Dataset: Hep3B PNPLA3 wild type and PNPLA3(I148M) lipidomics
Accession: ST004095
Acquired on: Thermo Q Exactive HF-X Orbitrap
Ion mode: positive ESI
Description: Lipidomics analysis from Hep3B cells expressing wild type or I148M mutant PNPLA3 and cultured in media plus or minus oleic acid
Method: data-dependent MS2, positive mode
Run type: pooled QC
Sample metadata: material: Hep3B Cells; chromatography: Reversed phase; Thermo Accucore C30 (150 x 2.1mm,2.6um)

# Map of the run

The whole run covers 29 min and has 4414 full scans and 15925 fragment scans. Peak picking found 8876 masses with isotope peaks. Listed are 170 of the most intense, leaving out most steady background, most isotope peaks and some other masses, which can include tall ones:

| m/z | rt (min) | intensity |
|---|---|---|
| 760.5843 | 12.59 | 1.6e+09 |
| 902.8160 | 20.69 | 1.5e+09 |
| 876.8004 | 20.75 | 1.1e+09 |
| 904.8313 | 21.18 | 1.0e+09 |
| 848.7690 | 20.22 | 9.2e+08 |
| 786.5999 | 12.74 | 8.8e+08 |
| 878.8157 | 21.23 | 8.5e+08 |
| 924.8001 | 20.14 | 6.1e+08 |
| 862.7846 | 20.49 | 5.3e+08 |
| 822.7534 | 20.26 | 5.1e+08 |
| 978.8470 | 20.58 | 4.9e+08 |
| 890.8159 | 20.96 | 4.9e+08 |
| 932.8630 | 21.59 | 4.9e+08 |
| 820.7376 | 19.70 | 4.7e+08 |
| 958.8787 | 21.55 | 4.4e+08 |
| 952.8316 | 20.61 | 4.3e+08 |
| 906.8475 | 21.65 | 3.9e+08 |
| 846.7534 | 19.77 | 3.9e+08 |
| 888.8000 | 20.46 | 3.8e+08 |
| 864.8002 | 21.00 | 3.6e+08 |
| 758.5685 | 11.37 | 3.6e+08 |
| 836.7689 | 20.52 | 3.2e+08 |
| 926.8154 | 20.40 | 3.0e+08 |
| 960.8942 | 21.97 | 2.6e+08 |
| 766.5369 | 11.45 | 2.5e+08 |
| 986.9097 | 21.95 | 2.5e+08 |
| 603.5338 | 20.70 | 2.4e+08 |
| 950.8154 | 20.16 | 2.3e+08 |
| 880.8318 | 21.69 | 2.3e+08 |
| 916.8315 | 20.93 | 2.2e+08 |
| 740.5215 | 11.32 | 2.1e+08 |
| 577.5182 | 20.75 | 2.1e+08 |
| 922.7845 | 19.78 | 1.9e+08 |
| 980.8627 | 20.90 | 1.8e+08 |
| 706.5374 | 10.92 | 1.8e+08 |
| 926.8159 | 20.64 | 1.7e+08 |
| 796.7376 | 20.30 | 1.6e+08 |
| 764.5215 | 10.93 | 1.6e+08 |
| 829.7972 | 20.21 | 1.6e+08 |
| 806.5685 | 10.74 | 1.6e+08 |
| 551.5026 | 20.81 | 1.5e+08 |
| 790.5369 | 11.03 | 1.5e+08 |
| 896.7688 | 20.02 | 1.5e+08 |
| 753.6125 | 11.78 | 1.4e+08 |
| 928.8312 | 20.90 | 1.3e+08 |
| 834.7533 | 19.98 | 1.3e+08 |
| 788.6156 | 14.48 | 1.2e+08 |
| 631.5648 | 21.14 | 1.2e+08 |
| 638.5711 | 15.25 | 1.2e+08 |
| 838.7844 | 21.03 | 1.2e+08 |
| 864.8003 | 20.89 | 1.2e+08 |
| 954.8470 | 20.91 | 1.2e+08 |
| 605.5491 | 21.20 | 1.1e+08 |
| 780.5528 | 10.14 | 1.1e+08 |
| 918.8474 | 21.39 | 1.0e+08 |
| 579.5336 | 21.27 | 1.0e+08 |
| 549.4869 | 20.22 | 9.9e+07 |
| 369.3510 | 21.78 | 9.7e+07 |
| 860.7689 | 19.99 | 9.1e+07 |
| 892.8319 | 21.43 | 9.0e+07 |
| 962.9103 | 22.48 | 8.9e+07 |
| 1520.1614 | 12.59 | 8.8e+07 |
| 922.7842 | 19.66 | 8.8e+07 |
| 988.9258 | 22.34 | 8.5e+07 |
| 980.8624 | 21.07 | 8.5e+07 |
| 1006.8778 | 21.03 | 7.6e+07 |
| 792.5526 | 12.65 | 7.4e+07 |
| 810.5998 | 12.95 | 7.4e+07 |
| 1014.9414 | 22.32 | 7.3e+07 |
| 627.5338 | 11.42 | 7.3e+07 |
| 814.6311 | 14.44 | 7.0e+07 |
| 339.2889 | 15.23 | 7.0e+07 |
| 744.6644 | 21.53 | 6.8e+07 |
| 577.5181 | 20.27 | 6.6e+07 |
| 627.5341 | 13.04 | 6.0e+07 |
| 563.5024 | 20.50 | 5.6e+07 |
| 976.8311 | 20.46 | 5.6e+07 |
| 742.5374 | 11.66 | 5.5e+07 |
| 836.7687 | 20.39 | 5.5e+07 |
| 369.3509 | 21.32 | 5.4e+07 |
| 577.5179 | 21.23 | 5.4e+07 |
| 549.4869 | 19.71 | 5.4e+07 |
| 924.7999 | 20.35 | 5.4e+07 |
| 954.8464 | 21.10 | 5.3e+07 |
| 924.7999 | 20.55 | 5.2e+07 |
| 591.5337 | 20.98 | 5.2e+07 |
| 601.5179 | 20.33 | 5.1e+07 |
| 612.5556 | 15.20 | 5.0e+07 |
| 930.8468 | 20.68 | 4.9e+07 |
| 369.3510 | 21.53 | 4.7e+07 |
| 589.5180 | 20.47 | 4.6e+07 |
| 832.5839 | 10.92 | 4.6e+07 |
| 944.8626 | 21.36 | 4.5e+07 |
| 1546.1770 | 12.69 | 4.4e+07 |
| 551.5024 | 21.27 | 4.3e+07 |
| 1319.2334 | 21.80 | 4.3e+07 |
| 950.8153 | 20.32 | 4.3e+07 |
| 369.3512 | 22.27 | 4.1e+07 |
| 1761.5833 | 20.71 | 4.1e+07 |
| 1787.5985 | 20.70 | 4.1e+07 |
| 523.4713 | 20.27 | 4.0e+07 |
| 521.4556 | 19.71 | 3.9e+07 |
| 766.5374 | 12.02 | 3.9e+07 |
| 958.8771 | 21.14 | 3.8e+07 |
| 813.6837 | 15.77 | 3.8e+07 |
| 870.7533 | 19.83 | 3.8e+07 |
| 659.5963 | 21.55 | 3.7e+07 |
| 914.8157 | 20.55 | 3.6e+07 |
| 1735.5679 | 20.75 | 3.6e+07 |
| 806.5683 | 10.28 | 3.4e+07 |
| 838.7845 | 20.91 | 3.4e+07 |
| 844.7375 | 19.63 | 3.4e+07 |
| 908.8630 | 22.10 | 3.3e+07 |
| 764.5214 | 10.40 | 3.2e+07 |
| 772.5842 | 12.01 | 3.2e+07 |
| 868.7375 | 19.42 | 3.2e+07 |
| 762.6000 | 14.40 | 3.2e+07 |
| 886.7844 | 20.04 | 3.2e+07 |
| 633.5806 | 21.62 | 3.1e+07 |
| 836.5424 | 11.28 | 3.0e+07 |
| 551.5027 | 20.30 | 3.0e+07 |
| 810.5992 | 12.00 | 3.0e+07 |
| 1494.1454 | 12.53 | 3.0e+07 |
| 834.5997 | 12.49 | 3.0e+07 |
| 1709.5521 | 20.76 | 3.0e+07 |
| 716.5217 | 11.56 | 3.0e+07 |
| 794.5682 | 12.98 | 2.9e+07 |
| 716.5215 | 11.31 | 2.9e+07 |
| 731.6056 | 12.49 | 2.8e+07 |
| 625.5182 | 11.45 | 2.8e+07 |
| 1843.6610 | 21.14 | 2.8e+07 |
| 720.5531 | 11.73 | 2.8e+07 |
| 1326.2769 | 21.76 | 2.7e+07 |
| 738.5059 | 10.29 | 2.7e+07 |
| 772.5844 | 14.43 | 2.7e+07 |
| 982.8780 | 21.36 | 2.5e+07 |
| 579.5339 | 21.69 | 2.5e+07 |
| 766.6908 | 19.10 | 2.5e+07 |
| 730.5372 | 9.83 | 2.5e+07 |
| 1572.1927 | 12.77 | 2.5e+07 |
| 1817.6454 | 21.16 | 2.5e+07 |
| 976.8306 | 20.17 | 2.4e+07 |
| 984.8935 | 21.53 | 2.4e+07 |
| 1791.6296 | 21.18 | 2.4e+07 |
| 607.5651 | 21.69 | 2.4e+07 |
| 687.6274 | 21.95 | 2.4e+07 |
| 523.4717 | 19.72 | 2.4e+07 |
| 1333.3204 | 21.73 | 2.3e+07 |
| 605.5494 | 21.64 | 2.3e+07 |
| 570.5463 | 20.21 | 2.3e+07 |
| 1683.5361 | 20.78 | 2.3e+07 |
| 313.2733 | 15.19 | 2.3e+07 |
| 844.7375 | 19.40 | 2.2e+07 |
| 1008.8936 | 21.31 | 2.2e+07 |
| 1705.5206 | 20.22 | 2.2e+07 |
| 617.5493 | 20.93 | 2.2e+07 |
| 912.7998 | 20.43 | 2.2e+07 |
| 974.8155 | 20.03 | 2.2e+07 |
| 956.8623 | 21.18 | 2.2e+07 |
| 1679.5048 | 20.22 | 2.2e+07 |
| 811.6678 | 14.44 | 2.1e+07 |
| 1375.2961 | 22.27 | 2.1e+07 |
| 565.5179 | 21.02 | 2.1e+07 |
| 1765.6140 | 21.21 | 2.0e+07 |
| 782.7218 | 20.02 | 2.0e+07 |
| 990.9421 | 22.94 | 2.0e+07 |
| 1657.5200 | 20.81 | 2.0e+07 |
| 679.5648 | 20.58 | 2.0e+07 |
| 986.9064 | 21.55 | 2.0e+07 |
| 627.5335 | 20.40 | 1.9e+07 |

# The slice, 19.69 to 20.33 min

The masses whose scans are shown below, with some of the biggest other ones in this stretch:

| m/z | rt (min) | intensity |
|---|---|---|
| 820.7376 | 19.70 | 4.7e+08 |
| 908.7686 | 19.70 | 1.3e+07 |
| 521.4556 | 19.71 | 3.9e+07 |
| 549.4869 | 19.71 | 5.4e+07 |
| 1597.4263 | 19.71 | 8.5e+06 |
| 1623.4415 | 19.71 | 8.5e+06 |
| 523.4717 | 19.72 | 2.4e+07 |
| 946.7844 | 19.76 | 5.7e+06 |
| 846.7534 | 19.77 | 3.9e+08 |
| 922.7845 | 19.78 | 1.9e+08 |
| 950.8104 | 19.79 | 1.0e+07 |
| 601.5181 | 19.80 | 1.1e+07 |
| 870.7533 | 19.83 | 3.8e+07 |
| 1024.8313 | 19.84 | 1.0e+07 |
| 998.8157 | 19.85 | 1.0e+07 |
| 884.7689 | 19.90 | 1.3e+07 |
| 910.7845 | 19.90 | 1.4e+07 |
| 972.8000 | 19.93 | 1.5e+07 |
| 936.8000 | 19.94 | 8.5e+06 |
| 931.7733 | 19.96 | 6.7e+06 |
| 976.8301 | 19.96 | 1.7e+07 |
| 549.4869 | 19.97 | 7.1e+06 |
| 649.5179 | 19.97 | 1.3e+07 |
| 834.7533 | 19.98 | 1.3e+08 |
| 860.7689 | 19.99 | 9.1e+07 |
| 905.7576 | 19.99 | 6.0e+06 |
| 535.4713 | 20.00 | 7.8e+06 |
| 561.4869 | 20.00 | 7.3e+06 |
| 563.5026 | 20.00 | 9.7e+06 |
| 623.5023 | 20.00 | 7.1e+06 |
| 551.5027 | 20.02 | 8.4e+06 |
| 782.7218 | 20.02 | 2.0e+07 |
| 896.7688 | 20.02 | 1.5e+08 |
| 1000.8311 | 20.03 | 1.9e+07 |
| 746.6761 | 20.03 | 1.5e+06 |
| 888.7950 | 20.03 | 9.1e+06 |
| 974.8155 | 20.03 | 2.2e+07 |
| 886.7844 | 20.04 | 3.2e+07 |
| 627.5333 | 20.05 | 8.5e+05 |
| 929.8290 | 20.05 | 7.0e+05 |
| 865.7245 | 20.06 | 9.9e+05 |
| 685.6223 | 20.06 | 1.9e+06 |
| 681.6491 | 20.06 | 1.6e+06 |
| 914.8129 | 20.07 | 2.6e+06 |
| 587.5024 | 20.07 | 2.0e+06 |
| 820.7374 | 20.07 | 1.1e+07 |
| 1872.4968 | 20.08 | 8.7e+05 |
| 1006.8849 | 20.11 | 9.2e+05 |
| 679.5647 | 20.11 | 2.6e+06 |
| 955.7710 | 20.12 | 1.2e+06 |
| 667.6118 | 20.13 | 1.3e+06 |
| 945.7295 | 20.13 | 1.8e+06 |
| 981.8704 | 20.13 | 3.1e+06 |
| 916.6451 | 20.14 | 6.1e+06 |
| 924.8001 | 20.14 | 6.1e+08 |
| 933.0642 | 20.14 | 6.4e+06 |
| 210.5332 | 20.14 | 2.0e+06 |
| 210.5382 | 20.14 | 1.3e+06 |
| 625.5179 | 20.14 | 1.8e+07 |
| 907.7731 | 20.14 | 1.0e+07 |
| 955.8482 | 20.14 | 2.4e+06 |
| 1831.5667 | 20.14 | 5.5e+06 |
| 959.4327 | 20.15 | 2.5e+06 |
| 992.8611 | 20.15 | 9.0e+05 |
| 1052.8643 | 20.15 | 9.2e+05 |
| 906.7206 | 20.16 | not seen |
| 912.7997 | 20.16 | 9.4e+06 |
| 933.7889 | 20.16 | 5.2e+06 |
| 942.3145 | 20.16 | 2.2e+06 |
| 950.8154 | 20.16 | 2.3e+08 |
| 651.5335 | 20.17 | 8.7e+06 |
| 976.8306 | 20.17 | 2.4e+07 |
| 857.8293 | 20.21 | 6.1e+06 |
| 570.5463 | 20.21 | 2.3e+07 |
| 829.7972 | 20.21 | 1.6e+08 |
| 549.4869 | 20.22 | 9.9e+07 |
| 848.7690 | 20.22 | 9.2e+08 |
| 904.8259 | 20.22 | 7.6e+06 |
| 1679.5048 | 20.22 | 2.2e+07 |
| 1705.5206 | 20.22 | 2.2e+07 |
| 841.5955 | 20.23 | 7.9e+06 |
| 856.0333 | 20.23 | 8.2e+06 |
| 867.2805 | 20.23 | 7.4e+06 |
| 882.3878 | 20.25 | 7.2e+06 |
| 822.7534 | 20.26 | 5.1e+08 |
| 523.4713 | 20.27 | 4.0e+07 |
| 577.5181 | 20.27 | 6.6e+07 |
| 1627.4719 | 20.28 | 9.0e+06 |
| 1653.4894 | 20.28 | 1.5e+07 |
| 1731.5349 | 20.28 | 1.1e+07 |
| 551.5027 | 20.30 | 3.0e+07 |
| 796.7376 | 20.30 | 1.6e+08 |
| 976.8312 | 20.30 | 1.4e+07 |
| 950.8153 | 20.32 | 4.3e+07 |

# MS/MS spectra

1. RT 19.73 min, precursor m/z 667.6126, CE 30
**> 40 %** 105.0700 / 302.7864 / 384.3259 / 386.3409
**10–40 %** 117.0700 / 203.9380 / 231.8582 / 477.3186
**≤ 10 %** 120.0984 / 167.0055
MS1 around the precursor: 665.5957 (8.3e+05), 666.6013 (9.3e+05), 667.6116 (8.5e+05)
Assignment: Ion formula probably C44H79N2O2+.

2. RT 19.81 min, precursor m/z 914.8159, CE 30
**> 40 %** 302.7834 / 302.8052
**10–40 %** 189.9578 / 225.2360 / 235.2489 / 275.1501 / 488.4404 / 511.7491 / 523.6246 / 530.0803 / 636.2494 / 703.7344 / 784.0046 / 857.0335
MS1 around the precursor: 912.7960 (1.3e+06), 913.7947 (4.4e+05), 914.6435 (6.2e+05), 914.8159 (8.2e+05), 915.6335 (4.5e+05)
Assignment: Ion formula probably C58H108NO6+. Much of the strong signal is not assigned to this ion.

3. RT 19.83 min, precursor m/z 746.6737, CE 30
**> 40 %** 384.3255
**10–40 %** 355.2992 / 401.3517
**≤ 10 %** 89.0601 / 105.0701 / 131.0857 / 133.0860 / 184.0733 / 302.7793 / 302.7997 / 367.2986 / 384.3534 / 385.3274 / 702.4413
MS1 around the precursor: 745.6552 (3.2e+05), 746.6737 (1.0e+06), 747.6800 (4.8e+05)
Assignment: No formula scored well. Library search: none.

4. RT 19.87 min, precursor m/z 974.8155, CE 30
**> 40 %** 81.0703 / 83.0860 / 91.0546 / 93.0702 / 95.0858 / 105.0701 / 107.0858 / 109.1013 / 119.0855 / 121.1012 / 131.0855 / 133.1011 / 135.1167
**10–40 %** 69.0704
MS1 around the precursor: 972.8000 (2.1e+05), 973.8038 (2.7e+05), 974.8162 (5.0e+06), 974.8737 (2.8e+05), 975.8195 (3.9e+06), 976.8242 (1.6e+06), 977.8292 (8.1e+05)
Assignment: Ion formula probably C63H108NO6+.

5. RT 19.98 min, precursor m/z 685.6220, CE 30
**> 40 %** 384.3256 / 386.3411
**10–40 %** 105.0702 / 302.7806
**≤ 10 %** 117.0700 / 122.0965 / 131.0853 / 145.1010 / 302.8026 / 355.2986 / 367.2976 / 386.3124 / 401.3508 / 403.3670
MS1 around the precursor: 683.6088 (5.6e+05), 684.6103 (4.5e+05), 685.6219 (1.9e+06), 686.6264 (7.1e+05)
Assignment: Ion formula probably C44H81N2O3+.

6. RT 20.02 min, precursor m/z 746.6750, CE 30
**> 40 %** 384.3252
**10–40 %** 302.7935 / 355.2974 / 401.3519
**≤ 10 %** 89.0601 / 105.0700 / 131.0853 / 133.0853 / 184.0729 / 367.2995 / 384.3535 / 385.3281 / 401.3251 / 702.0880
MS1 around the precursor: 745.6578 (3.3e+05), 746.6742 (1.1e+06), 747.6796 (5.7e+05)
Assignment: No formula scored well. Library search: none.

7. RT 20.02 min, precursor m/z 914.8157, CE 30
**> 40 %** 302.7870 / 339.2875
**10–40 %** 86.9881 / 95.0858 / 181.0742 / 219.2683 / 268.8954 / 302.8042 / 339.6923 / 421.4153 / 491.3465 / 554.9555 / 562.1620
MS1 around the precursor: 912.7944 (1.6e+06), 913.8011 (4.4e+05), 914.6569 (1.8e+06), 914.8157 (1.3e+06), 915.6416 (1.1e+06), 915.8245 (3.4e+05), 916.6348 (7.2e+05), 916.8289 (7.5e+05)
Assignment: Ion formula probably C58H108NO6+. Much of the strong signal is not assigned to this ion. The spectrum may be mixed.

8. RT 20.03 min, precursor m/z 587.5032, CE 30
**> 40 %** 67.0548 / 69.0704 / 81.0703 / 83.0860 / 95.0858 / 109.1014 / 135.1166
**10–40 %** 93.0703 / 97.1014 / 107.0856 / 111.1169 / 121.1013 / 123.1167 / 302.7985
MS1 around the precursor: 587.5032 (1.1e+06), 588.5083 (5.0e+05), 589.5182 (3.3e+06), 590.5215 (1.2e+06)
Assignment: Ion formula probably C38H67O4+.

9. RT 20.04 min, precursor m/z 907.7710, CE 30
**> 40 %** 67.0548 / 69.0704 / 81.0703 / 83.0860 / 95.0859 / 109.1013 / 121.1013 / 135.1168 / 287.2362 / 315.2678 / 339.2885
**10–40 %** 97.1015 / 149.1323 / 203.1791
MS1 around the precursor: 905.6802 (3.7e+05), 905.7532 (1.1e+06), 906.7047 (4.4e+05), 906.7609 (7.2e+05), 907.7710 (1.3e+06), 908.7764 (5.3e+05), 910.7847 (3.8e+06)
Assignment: Composition C59H103O6+; not identified further. Estimated probability 0.92. Class: Glycerolipids.

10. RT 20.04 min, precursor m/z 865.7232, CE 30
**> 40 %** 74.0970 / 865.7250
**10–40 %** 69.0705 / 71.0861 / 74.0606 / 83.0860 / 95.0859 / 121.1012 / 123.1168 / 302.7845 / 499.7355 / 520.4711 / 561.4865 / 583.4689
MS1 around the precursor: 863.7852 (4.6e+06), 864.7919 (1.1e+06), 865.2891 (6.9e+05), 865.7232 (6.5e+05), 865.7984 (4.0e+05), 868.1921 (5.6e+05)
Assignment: Composition C54H98NaO6+; not identified further. Another ion of the same compound would help confirm this. The spectrum may be mixed.

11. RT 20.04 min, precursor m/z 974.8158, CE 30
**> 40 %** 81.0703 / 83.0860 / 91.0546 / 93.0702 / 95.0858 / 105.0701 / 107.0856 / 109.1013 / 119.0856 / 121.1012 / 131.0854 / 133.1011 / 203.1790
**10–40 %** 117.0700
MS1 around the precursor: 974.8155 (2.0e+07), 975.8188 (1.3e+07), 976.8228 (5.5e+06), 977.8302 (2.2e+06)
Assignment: Ion formula probably C63H108NO6+.

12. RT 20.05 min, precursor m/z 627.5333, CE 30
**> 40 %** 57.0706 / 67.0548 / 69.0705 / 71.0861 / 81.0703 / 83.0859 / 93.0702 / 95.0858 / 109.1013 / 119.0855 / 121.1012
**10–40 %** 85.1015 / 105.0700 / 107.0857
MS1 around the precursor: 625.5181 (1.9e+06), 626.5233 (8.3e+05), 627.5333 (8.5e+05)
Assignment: Ion formula probably C41H71O4+. Estimated probability 0.51.

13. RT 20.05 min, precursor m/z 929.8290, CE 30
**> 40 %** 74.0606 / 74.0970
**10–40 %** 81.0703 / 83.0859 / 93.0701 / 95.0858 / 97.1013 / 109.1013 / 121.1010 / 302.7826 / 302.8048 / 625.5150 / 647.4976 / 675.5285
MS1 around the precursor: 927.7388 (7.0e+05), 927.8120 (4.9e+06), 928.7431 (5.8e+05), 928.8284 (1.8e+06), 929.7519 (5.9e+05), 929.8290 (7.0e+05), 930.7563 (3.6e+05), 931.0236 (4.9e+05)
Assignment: No formula scored well. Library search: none.

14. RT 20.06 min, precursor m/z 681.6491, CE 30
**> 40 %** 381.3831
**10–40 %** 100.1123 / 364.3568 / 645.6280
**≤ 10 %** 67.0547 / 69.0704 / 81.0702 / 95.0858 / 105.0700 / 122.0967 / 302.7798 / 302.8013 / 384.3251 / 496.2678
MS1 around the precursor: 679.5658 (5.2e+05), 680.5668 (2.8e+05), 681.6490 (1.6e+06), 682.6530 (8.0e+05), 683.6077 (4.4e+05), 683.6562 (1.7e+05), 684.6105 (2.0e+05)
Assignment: Composition C42H85N2O4+; not identified further.

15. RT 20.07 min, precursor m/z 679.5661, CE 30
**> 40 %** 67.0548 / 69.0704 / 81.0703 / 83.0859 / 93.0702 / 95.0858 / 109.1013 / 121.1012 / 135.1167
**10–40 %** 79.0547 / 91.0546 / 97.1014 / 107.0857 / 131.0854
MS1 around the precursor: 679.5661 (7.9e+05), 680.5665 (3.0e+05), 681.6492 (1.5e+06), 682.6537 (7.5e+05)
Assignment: Ion C45H75O4+, likely [M+H-H2O]+ of C45H76O5; structure open. Estimated probability 0.79.

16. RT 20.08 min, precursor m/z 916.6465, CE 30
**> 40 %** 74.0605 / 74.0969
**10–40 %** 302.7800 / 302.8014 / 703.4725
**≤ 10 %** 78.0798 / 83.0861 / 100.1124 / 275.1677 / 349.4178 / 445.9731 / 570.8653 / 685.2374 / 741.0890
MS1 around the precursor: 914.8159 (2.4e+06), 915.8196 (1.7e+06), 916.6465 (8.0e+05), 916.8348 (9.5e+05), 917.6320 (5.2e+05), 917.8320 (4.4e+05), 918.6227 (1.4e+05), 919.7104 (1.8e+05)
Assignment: No formula scored well. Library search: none. The spectrum may be mixed.

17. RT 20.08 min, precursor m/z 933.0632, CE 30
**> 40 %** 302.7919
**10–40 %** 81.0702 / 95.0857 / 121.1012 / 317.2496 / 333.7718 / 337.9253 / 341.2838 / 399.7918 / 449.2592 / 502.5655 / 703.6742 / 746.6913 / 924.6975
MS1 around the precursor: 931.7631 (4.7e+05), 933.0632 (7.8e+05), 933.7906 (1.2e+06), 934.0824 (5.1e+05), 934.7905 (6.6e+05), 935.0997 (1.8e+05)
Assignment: No formula scored well. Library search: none.

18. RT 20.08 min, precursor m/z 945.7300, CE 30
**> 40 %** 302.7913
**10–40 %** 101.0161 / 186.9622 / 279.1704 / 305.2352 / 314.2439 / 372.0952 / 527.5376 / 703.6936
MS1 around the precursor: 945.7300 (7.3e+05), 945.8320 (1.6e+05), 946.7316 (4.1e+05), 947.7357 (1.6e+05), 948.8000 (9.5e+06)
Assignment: Comes out with scan 9, and together they fit one molecule, C59H102O6, as [M+H]+ there and [M+K]+ here. So this ion is probably C59H102KO6+.

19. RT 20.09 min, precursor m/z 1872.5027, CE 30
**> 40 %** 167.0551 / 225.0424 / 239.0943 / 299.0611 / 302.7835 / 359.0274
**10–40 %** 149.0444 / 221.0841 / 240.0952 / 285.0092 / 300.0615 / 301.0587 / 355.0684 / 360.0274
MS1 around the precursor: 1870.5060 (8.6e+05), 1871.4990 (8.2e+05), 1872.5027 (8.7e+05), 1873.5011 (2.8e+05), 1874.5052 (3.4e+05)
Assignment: Reads as siloxane background ion. Estimated probability 0.95.

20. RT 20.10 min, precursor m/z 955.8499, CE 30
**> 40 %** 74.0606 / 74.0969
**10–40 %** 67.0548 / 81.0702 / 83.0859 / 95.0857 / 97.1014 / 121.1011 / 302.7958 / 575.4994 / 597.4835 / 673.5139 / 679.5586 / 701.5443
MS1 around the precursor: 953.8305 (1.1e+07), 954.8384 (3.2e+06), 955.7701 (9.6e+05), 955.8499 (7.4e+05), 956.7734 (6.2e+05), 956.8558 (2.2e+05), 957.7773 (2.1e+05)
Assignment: No formula scored well. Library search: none. The spectrum may be mixed.

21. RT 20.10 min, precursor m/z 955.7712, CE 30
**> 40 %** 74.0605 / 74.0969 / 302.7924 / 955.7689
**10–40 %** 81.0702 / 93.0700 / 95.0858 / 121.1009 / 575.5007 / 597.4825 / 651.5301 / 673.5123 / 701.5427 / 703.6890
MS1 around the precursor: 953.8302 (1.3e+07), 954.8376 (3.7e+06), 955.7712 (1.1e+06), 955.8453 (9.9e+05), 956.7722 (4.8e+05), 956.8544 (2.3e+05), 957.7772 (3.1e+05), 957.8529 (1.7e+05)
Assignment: No formula scored well. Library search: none.

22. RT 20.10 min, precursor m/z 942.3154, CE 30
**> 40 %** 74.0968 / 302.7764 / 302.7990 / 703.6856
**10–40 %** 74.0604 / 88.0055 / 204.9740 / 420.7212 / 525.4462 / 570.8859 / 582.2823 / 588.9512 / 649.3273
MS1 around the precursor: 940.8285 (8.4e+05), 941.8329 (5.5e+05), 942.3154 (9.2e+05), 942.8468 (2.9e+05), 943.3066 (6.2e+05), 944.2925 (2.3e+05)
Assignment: No formula scored well. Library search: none.

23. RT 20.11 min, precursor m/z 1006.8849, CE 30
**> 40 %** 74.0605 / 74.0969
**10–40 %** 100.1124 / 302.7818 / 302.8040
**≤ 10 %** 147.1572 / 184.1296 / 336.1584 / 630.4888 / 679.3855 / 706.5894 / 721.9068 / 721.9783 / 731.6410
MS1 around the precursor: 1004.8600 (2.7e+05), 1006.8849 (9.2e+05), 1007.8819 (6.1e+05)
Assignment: No formula scored well. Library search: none.

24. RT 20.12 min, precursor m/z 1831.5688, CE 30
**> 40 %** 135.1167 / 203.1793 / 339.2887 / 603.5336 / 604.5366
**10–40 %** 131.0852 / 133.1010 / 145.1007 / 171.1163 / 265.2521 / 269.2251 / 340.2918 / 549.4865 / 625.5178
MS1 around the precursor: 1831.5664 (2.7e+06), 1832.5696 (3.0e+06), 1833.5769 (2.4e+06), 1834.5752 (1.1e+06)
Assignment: Composition C118H208NO12+; not identified further. Another ion of the same compound would help confirm this.

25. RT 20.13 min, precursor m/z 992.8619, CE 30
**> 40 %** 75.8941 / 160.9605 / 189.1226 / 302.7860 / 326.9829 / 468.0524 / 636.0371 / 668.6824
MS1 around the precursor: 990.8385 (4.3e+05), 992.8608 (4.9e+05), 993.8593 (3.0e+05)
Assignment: Ion formula probably C64H114NO6+. Much of the strong signal is not assigned to this ion.

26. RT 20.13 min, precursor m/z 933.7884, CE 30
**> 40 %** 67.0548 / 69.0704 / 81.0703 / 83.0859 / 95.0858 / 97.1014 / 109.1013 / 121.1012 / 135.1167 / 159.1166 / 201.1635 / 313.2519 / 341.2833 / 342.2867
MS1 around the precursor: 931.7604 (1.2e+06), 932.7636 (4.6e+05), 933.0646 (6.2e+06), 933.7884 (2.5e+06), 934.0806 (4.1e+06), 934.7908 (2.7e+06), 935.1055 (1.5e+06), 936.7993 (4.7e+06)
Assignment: Ion formula probably C61H105O6+. The spectrum may be mixed.

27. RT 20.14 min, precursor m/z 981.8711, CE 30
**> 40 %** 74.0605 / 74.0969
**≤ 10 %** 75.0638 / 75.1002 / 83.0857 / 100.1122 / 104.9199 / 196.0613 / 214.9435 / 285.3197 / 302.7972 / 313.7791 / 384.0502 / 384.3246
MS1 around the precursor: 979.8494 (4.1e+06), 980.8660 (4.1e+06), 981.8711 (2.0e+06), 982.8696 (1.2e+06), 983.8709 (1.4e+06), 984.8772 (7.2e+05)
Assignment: No formula scored well. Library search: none.

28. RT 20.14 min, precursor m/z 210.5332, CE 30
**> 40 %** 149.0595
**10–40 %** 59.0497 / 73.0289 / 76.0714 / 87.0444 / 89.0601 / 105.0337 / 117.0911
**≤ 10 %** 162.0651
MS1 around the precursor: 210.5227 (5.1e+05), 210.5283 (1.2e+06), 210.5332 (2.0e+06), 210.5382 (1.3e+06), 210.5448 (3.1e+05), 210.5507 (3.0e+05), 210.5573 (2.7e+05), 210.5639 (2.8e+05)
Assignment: No formula scored well. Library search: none. The spectrum may be mixed.

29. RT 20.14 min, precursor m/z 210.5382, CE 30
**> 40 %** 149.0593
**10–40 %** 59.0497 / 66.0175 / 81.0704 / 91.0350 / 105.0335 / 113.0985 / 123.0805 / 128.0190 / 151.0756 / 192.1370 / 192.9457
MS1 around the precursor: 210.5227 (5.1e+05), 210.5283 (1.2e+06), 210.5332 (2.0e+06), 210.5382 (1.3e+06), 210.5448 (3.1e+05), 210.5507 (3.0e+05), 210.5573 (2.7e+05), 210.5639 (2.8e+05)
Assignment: No formula scored well. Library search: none. The spectrum may be mixed.

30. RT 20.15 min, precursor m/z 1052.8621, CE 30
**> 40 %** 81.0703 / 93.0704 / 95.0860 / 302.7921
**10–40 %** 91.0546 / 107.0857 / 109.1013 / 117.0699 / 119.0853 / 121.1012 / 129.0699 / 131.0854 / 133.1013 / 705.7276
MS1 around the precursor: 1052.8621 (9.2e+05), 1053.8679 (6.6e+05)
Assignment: No formula scored well. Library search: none.

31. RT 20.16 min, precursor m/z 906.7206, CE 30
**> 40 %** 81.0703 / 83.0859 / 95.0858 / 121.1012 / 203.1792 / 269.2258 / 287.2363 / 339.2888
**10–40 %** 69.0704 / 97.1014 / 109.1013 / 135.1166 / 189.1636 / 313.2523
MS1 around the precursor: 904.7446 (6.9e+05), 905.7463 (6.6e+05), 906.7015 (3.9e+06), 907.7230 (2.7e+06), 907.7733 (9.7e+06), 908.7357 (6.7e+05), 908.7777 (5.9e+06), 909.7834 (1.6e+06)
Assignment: No formula scored well. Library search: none.

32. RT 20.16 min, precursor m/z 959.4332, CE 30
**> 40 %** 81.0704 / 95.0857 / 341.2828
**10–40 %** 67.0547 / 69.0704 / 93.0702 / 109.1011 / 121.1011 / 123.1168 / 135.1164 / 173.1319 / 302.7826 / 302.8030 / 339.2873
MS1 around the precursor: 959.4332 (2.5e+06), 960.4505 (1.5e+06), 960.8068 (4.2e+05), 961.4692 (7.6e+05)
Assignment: No formula scored well. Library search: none.

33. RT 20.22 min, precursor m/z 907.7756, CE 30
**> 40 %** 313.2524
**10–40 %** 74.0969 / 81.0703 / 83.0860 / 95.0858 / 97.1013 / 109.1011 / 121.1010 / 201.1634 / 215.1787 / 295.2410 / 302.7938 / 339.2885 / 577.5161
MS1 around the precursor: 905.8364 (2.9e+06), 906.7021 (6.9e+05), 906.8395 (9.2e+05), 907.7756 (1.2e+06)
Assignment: Ion formula probably C59H103O6+.

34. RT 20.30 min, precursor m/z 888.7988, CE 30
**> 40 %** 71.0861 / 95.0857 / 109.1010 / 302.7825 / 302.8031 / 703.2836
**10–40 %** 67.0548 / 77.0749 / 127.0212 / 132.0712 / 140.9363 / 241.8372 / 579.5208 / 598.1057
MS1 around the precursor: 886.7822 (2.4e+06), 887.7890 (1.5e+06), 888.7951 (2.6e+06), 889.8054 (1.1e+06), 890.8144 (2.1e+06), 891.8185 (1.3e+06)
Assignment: Composition C56H106NO6+; not identified further. A better scan would help confirm this. Much of the strong signal is not assigned to this ion.

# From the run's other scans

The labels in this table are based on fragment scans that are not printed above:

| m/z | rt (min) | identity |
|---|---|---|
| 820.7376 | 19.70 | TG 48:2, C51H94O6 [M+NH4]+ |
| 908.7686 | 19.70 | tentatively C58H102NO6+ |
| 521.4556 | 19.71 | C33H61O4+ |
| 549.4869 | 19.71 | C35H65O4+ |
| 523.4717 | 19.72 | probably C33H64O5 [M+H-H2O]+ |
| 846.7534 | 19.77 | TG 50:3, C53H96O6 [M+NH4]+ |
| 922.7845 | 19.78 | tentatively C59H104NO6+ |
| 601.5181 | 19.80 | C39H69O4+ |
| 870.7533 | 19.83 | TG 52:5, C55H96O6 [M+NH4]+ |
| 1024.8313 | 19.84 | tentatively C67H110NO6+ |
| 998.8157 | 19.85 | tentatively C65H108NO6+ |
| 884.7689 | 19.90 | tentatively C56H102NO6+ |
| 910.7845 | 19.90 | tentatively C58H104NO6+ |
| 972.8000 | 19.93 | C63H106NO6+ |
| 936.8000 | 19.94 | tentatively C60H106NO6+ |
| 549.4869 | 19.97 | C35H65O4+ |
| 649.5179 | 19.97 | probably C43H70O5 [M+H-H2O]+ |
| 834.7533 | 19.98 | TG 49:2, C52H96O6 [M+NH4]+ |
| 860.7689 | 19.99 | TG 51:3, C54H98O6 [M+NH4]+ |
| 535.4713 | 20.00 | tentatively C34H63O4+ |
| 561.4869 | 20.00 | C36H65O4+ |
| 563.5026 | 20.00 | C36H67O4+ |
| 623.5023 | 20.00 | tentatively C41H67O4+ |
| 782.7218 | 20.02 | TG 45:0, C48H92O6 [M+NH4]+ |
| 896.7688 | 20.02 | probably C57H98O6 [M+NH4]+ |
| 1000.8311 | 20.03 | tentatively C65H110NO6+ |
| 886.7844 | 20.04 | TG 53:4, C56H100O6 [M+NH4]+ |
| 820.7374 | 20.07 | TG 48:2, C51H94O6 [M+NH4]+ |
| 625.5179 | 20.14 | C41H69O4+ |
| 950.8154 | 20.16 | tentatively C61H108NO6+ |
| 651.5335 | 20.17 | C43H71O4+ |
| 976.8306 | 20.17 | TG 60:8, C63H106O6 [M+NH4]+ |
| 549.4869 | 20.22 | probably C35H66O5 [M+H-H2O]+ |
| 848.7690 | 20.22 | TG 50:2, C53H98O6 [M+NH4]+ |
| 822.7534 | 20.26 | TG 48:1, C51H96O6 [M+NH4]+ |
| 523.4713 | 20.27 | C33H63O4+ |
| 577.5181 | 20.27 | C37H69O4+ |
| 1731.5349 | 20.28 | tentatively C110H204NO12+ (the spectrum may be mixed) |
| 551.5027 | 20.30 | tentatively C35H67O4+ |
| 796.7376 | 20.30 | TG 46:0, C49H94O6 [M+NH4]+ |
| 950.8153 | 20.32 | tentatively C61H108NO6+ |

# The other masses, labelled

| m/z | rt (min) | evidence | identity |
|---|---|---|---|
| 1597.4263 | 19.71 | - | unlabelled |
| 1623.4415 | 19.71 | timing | probably [2M+NH4]+ of the molecule that gives 820.7376 (TG 48:2) |
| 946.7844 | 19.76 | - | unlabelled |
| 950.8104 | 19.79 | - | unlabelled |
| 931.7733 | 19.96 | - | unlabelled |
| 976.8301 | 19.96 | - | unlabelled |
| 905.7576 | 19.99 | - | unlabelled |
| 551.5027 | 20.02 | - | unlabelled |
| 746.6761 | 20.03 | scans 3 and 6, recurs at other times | unlabelled (perhaps background, or a peak's tail) |
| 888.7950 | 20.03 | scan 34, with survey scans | probably an isotope peak of 886.7844, and not the ion that its scan alone suggests |
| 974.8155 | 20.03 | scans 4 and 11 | tentatively C63H108NO6+ |
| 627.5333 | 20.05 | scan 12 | tentatively C41H71O4+ |
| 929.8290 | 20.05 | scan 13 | unlabelled |
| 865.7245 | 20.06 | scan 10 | probably C54H98NaO6+ (the spectrum may be mixed) |
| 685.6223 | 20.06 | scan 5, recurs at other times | tentatively C44H81N2O3+ (perhaps background, or a peak's tail) |
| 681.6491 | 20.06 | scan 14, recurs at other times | probably C42H85N2O4+ (perhaps background, or a peak's tail) |
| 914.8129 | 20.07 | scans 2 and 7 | tentatively C58H108NO6+ (the spectrum may be mixed) |
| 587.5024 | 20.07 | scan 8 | tentatively C38H67O4+ |
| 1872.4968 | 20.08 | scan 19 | probably a siloxane background ion |
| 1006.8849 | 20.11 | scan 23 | unlabelled |
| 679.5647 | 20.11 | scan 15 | probably C45H76O5 [M+H-H2O]+ |
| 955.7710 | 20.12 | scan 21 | unlabelled |
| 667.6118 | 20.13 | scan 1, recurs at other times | tentatively C44H79N2O2+ (perhaps background, or a peak's tail) |
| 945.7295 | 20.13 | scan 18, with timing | probably [M+K]+ of the molecule that gives 907.7731 (C59H102O6) |
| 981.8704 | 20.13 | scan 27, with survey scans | probably an isotope peak of 980.8647 |
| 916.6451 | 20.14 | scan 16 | unlabelled |
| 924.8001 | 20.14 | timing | probably [M+NH4]+ of the molecule that gives 907.7731 (C59H102O6) |
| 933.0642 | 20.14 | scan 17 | unlabelled |
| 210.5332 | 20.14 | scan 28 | unlabelled |
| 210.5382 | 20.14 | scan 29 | unlabelled |
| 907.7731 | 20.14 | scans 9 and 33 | C59H103O6+, which with 924.8001 and 945.7295 fits [M+H]+ of C59H102O6 |
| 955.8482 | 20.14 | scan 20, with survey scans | probably an isotope peak of 950.8154 |
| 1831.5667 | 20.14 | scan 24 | probably C118H208NO12+ |
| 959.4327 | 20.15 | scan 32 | unlabelled |
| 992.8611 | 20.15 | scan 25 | tentatively C64H114NO6+ (the spectrum may be mixed) |
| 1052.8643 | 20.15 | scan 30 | unlabelled |
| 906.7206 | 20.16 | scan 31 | unlabelled |
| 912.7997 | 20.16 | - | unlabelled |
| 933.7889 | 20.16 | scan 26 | tentatively C61H105O6+ (the spectrum may be mixed) |
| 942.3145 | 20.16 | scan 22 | unlabelled |
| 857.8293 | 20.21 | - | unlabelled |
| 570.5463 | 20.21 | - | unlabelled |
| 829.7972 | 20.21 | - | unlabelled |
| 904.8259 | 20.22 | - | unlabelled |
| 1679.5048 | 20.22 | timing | probably [2M+NH4]+ of the molecule that gives 848.7690 (TG 50:2) |
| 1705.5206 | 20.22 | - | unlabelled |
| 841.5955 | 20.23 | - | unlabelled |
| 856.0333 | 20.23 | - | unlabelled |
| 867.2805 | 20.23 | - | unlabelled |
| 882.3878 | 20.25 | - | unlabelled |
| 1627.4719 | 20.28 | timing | probably [2M+NH4]+ of the molecule that gives 822.7534 (TG 48:1) |
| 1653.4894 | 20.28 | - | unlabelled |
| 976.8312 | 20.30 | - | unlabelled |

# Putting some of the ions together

- At 19.70 min, 2 masses probably come from one molecule, TG 48:2 (C51H94O6): 820.7376 [M+NH4]+ and 1623.4415 [2M+NH4]+.
- At 20.14 min, 3 masses probably come from one molecule, C59H102O6: 907.7731 [M+H]+, 924.8001 [M+NH4]+ and 945.7295 [M+K]+.
- At 20.22 min, 2 masses probably come from one molecule, TG 50:2 (C53H98O6): 848.7690 [M+NH4]+ and 1679.5048 [2M+NH4]+.
- At 20.26 min, 2 masses probably come from one molecule, TG 48:1 (C51H96O6): 822.7534 [M+NH4]+ and 1627.4719 [2M+NH4]+.